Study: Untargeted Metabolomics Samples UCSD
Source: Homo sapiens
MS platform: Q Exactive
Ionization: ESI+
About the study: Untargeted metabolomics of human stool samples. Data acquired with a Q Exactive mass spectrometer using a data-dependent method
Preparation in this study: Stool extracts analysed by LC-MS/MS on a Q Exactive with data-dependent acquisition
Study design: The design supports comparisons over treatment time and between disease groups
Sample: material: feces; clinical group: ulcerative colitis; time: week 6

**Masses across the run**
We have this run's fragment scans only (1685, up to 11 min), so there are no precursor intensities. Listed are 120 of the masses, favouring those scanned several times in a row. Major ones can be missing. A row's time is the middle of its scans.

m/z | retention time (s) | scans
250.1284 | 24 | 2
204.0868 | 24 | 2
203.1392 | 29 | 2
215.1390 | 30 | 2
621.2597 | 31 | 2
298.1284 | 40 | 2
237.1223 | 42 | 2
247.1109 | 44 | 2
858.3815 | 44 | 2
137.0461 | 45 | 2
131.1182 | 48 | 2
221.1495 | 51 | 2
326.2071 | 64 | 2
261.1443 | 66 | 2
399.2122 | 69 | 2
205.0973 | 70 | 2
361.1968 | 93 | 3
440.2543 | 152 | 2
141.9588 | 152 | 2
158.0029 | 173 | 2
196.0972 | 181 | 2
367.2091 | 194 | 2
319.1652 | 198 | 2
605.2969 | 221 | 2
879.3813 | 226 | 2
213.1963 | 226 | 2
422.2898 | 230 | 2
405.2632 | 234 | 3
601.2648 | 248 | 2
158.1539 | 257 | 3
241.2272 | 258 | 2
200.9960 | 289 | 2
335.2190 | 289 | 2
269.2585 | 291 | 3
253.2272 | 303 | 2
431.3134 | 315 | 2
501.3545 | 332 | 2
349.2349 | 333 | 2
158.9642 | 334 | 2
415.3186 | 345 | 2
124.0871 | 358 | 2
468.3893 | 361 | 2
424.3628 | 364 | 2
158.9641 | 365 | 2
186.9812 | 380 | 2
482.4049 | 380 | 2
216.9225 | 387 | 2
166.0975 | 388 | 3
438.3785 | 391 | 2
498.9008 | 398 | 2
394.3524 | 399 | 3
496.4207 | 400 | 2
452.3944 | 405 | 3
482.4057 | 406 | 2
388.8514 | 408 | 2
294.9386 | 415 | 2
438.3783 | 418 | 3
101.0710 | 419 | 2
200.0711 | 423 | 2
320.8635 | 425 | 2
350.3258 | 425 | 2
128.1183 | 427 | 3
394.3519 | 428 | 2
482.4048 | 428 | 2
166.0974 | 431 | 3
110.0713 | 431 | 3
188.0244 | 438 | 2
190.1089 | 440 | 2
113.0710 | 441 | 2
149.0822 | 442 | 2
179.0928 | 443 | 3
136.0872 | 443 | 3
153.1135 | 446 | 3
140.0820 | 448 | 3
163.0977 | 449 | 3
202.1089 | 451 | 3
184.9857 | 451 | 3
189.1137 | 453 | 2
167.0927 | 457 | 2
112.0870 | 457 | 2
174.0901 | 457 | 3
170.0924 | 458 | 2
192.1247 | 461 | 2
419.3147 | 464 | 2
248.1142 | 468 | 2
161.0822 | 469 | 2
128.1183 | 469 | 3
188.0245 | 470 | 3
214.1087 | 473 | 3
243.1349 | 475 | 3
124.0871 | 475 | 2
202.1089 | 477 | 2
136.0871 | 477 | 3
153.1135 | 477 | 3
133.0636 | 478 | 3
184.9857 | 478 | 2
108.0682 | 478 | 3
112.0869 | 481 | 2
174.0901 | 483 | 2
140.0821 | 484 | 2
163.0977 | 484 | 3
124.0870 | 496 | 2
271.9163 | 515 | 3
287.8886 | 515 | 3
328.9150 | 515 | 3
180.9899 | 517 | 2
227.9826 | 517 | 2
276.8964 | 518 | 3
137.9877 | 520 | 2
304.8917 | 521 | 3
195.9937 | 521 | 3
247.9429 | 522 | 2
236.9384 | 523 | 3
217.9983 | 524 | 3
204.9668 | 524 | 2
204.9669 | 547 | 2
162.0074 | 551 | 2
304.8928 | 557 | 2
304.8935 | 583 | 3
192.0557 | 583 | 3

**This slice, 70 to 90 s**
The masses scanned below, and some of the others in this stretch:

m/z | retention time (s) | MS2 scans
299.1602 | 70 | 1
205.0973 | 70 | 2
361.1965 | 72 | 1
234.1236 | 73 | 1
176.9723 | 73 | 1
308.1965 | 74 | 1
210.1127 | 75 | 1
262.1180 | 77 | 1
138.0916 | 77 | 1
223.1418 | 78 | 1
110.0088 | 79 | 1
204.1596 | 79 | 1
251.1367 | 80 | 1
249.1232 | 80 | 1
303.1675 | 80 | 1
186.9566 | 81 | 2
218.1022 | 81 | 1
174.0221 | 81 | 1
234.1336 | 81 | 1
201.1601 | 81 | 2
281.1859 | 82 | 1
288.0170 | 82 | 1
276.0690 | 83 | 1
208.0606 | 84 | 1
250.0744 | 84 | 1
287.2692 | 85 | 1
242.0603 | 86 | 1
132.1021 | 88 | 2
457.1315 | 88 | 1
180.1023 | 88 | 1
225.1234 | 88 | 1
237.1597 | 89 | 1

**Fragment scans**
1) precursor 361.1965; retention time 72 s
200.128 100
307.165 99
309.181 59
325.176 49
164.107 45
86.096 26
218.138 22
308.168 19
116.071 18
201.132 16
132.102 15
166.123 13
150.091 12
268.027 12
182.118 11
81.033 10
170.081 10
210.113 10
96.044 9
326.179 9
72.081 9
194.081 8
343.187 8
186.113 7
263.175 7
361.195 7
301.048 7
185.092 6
Assigned product ions: 325.176 C16H25N2O5+, 307.165 C16H23N2O4+, 218.138 C10H20NO4+, 200.128 C10H18NO3+, 164.107 C10H14NO+, 86.096 C5H12N+. Likely formula C16H28N2O7 ([M+H]+, ion C16H29N2O7+).

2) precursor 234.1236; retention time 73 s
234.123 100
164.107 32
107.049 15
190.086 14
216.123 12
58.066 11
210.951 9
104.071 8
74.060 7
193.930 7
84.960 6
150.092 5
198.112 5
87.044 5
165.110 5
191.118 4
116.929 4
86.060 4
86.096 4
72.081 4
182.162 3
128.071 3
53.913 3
Precursor loses HNCO to 191.118. Assigned product ions: 190.086 C11H12NO2+, 164.107 C10H14NO+, 107.049 C7H7O+, 104.071 C4H10NO2+, 74.060 C3H8NO+, 58.066 C3H8N+. Best ion formula, uncertain: C12H16N3O2+.

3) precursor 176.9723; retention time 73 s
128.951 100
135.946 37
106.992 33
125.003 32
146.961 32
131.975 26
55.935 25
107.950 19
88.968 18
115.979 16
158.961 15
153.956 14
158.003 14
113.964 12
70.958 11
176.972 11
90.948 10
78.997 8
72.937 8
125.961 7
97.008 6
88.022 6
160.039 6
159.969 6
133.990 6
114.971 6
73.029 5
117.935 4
Likely inorganic or metal-containing ion.

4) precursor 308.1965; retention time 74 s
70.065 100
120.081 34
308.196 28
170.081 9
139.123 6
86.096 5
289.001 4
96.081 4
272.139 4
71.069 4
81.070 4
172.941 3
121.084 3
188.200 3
Assigned ions: 120.081 C8H10N+, 70.065 C4H8N+. Best ion formula, uncertain: C16H26N3O3+.

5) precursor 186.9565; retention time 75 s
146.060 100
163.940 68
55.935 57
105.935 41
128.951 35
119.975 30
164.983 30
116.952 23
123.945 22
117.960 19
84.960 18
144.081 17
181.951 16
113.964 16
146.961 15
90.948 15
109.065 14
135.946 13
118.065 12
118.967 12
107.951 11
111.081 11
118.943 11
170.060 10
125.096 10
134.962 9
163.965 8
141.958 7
Likely inorganic or metal-containing ion.

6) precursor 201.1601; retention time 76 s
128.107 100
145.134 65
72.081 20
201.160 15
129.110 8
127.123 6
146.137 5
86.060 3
[M+H]+ of C10H20N2O2; best candidate, uncertain: N-[4-(propanoylamino)butyl]propanamide, CCC(=O)NCCCCNC(=O)CC. Likely class: Carboxylic acids and derivatives.
Ranked candidates for C10H20N2O2 [M+H]+:
  63% N-[4-(propanoylamino)butyl]propanamide, CCC(=O)NCCCCNC(=O)CC
  37% other

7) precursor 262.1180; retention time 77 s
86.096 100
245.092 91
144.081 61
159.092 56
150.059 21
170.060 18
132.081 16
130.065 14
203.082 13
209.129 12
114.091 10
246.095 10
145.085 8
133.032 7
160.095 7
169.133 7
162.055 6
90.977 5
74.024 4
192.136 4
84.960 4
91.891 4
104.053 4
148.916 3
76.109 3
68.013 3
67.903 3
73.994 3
Precursor loses NH3 to 245.092. Assigned product ions: 245.092 C13H13N2O3+, 144.081 C10H10N+, 86.096 C5H12N+. [M+H]+ of C13H15N3O3; probably Trp-gly, NC(Cc1c[nH]c2ccccc12)C(=O)NCC(=O)O or a near isomer.

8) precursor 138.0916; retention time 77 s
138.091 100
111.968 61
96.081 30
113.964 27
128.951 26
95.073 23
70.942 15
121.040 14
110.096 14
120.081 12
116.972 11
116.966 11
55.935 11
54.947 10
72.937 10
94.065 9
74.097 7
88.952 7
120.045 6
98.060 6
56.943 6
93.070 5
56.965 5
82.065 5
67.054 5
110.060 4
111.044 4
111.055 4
Precursor loses H2O to 120.081, CO to 110.096, C2H2O to 96.081. The ion is C8H12NO+. This scan alone may not settle the call.

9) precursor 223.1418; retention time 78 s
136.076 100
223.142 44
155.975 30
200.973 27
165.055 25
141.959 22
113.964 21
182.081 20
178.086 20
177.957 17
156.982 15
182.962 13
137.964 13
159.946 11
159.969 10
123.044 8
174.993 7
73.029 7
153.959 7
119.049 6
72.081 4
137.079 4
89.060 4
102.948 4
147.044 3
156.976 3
Comes out with scan 6, and together they fit one molecule, C10H20N2O2, as [M+H]+ there and [M+Na]+ here. That would make the ion C10H20N2NaO2+.

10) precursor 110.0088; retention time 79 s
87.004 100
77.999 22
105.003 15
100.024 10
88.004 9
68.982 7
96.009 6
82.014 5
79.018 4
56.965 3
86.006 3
Reads as magnesium adduct ion (MgC3H4NO2+).

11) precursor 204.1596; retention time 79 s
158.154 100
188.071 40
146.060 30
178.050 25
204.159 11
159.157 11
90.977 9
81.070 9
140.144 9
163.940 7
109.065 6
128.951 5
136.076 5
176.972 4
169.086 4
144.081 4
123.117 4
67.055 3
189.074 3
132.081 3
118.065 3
Precursor loses CH2O2 to 158.154. Likely formula C10H21NO3 ([M+H]+, ion C10H22NO3+).

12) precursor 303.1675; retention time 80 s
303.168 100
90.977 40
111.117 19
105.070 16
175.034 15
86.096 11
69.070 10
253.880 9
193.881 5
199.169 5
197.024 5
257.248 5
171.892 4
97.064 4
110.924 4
The ion is C15H24N2NaO3+. Another ion of the same compound would help confirm this.

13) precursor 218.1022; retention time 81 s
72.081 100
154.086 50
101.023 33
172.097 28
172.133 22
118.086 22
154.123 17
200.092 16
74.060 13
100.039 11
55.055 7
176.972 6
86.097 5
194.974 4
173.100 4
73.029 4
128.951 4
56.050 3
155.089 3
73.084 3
Precursor loses H2O to 200.092, CH2O2 to 172.097, CH2O2 + H2O to 154.086. [M+H]+ of C9H15NO5, probably 2-(3-carboxypropanoylamino)-3-methylbutanoic acid, CC(C)C(NC(=O)CCC(=O)O)C(=O)O. Likely class: Carboxylic acids and derivatives.
Ranked candidates for C9H15NO5 [M+H]+:
  71% 2-(3-carboxypropanoylamino)-3-methylbutanoic acid, CC(C)C(NC(=O)CCC(=O)O)C(=O)O
  29% other

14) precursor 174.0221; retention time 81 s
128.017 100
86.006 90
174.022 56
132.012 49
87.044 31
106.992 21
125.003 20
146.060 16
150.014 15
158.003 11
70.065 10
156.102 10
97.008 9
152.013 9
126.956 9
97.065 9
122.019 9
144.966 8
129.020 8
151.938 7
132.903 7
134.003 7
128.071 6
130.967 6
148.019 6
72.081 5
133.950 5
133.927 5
The ion is C6H8NO3S+.
Ranked candidates for C6H7NO3S [M+H]+:
  15% CC(=O)C1=NC(C(=O)O)CS1 (in silico)
  7% 7-oxo-4-thia-1-azabicyclo[3.2.0]heptane-2-carboxylic acid, O=C(O)C1CSC2CC(=O)N21
  78% other

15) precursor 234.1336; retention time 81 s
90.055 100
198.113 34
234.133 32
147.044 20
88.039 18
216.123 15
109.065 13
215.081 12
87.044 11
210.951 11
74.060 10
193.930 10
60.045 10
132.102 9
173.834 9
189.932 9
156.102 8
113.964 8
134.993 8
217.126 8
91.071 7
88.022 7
The ion is C10H20NO5+.

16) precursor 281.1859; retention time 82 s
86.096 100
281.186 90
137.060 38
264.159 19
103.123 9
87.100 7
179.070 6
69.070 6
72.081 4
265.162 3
Fragments: 264.159 C15H22NO3+, 137.060 C8H9O2+, 103.123 C5H15N2+, 86.096 C5H12N+. Likely formula C15H24N2O3 ([M+H]+, ion C15H25N2O3+). Likely class: Phenols.
Ranked candidates for C15H24N2O3 [M+H]+:
  21% COc1cc(CCC(=O)NCCCCCN)ccc1O (in silico)
  79% other

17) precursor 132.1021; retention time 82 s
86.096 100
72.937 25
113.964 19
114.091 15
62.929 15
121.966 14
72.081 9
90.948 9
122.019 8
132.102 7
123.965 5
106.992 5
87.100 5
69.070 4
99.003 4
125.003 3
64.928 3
Likely formula C6H13NO2 ([M+H]+, ion C6H14NO2+). Likely class: Carboxylic acids and derivatives.
Ranked candidates for C6H13NO2 [M+H]+:
  28% Leucine, CC(C)CC(N)C(=O)O
  12% Isoleucine, CCC(C)C(N)C(=O)O
  5% Norleucine, CCCCC(N)C(=O)O
  55% other

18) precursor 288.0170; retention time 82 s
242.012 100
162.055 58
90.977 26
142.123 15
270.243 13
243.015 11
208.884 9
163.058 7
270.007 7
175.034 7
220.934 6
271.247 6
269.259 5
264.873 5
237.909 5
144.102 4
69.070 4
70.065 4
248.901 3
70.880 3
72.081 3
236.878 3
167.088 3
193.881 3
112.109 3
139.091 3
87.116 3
Likely formula C10H9NO7S ([M+H]+, ion C10H10NO7S+).
Ranked candidates for C10H9NO7S [M+H]+:
  11% O=C(O)CC1C(=O)Nc2ccc(OS(=O)(=O)O)cc21 (in silico)
  89% other

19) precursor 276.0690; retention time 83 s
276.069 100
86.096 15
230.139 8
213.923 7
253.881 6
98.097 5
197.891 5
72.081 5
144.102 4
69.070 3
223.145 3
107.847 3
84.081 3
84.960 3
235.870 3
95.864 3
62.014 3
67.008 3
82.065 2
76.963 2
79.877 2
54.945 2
Fragments with one fitting formula: 82.065 C5H8N+, 72.081 C4H10N+, 69.070 C5H9+.

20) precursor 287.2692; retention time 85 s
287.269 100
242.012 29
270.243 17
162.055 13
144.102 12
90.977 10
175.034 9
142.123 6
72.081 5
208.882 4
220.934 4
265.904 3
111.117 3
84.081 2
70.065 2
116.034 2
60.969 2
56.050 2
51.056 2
Precursor loses NH3 to 270.243. Peaks explained: 270.243 C16H32NO2+, 144.102 C7H14NO2+, 142.123 C8H16NO+, 72.081 C4H10N+. Best ion formula, uncertain: C16H35N2O2+.

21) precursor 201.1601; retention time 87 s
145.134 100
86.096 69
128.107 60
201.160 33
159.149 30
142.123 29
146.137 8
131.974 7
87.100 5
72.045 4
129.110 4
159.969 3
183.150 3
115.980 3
[M+H]+ of C10H20N2O2; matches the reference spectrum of CCC(=O)NCCCCCNC(C)=O.

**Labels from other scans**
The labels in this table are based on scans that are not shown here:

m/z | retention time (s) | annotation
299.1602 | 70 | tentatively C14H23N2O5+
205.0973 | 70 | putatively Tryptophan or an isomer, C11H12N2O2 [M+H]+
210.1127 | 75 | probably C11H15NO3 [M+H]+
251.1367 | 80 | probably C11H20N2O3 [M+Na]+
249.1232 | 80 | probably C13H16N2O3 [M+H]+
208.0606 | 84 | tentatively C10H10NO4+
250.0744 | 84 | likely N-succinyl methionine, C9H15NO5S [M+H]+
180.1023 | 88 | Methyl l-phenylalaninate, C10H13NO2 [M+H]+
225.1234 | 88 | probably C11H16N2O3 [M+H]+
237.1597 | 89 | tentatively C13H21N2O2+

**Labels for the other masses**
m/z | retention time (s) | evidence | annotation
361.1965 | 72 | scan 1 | probably C16H28N2O7 [M+H]+
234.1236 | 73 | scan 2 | tentatively C12H16N3O2+
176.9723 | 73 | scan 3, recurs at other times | probably an inorganic or metal-containing ion (perhaps background, or a peak's tail)
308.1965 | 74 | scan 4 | tentatively C16H26N3O3+
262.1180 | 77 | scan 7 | likely Trp-gly or an isomer, C13H15N3O3 [M+H]+
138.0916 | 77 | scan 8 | probably C8H12NO+
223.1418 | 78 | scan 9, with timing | probably [M+Na]+ of the molecule that gives 201.1601 (putatively CCC(=O)NCCCCCNC(C)=O)
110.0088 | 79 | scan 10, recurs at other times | probably a magnesium adduct ion (perhaps background, or a peak's tail)
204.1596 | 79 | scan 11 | probably C10H21NO3 [M+H]+
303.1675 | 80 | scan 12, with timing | probably [M+Na]+ of the molecule that gives 281.1859 (C15H24N2O3)
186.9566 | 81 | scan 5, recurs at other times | probably an inorganic or metal-containing ion (perhaps background, or a peak's tail)
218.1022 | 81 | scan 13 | likely 2-(3-carboxypropanoylamino)-3-methylbutanoic acid, C9H15NO5 [M+H]+
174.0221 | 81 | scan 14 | C6H8NO3S+
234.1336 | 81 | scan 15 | C10H20NO5+
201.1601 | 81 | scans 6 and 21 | putatively CCC(=O)NCCCCCNC(C)=O, C10H20N2O2 [M+H]+
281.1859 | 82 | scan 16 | probably C15H24N2O3 [M+H]+
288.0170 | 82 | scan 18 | probably C10H9NO7S [M+H]+
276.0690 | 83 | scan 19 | unlabelled
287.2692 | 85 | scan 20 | tentatively C16H35N2O2+
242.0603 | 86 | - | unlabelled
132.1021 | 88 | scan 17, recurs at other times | probably C6H13NO2 [M+H]+ (perhaps background, or a peak's tail)
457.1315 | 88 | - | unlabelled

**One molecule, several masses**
- At 81 s, 2 masses probably come from one molecule, putatively CCC(=O)NCCCCCNC(C)=O (C10H20N2O2): 201.1601 [M+H]+ and 223.1418 [M+Na]+.
- At 82 s, 2 masses probably come from one molecule, C15H24N2O3: 281.1859 [M+H]+ and 303.1675 [M+Na]+.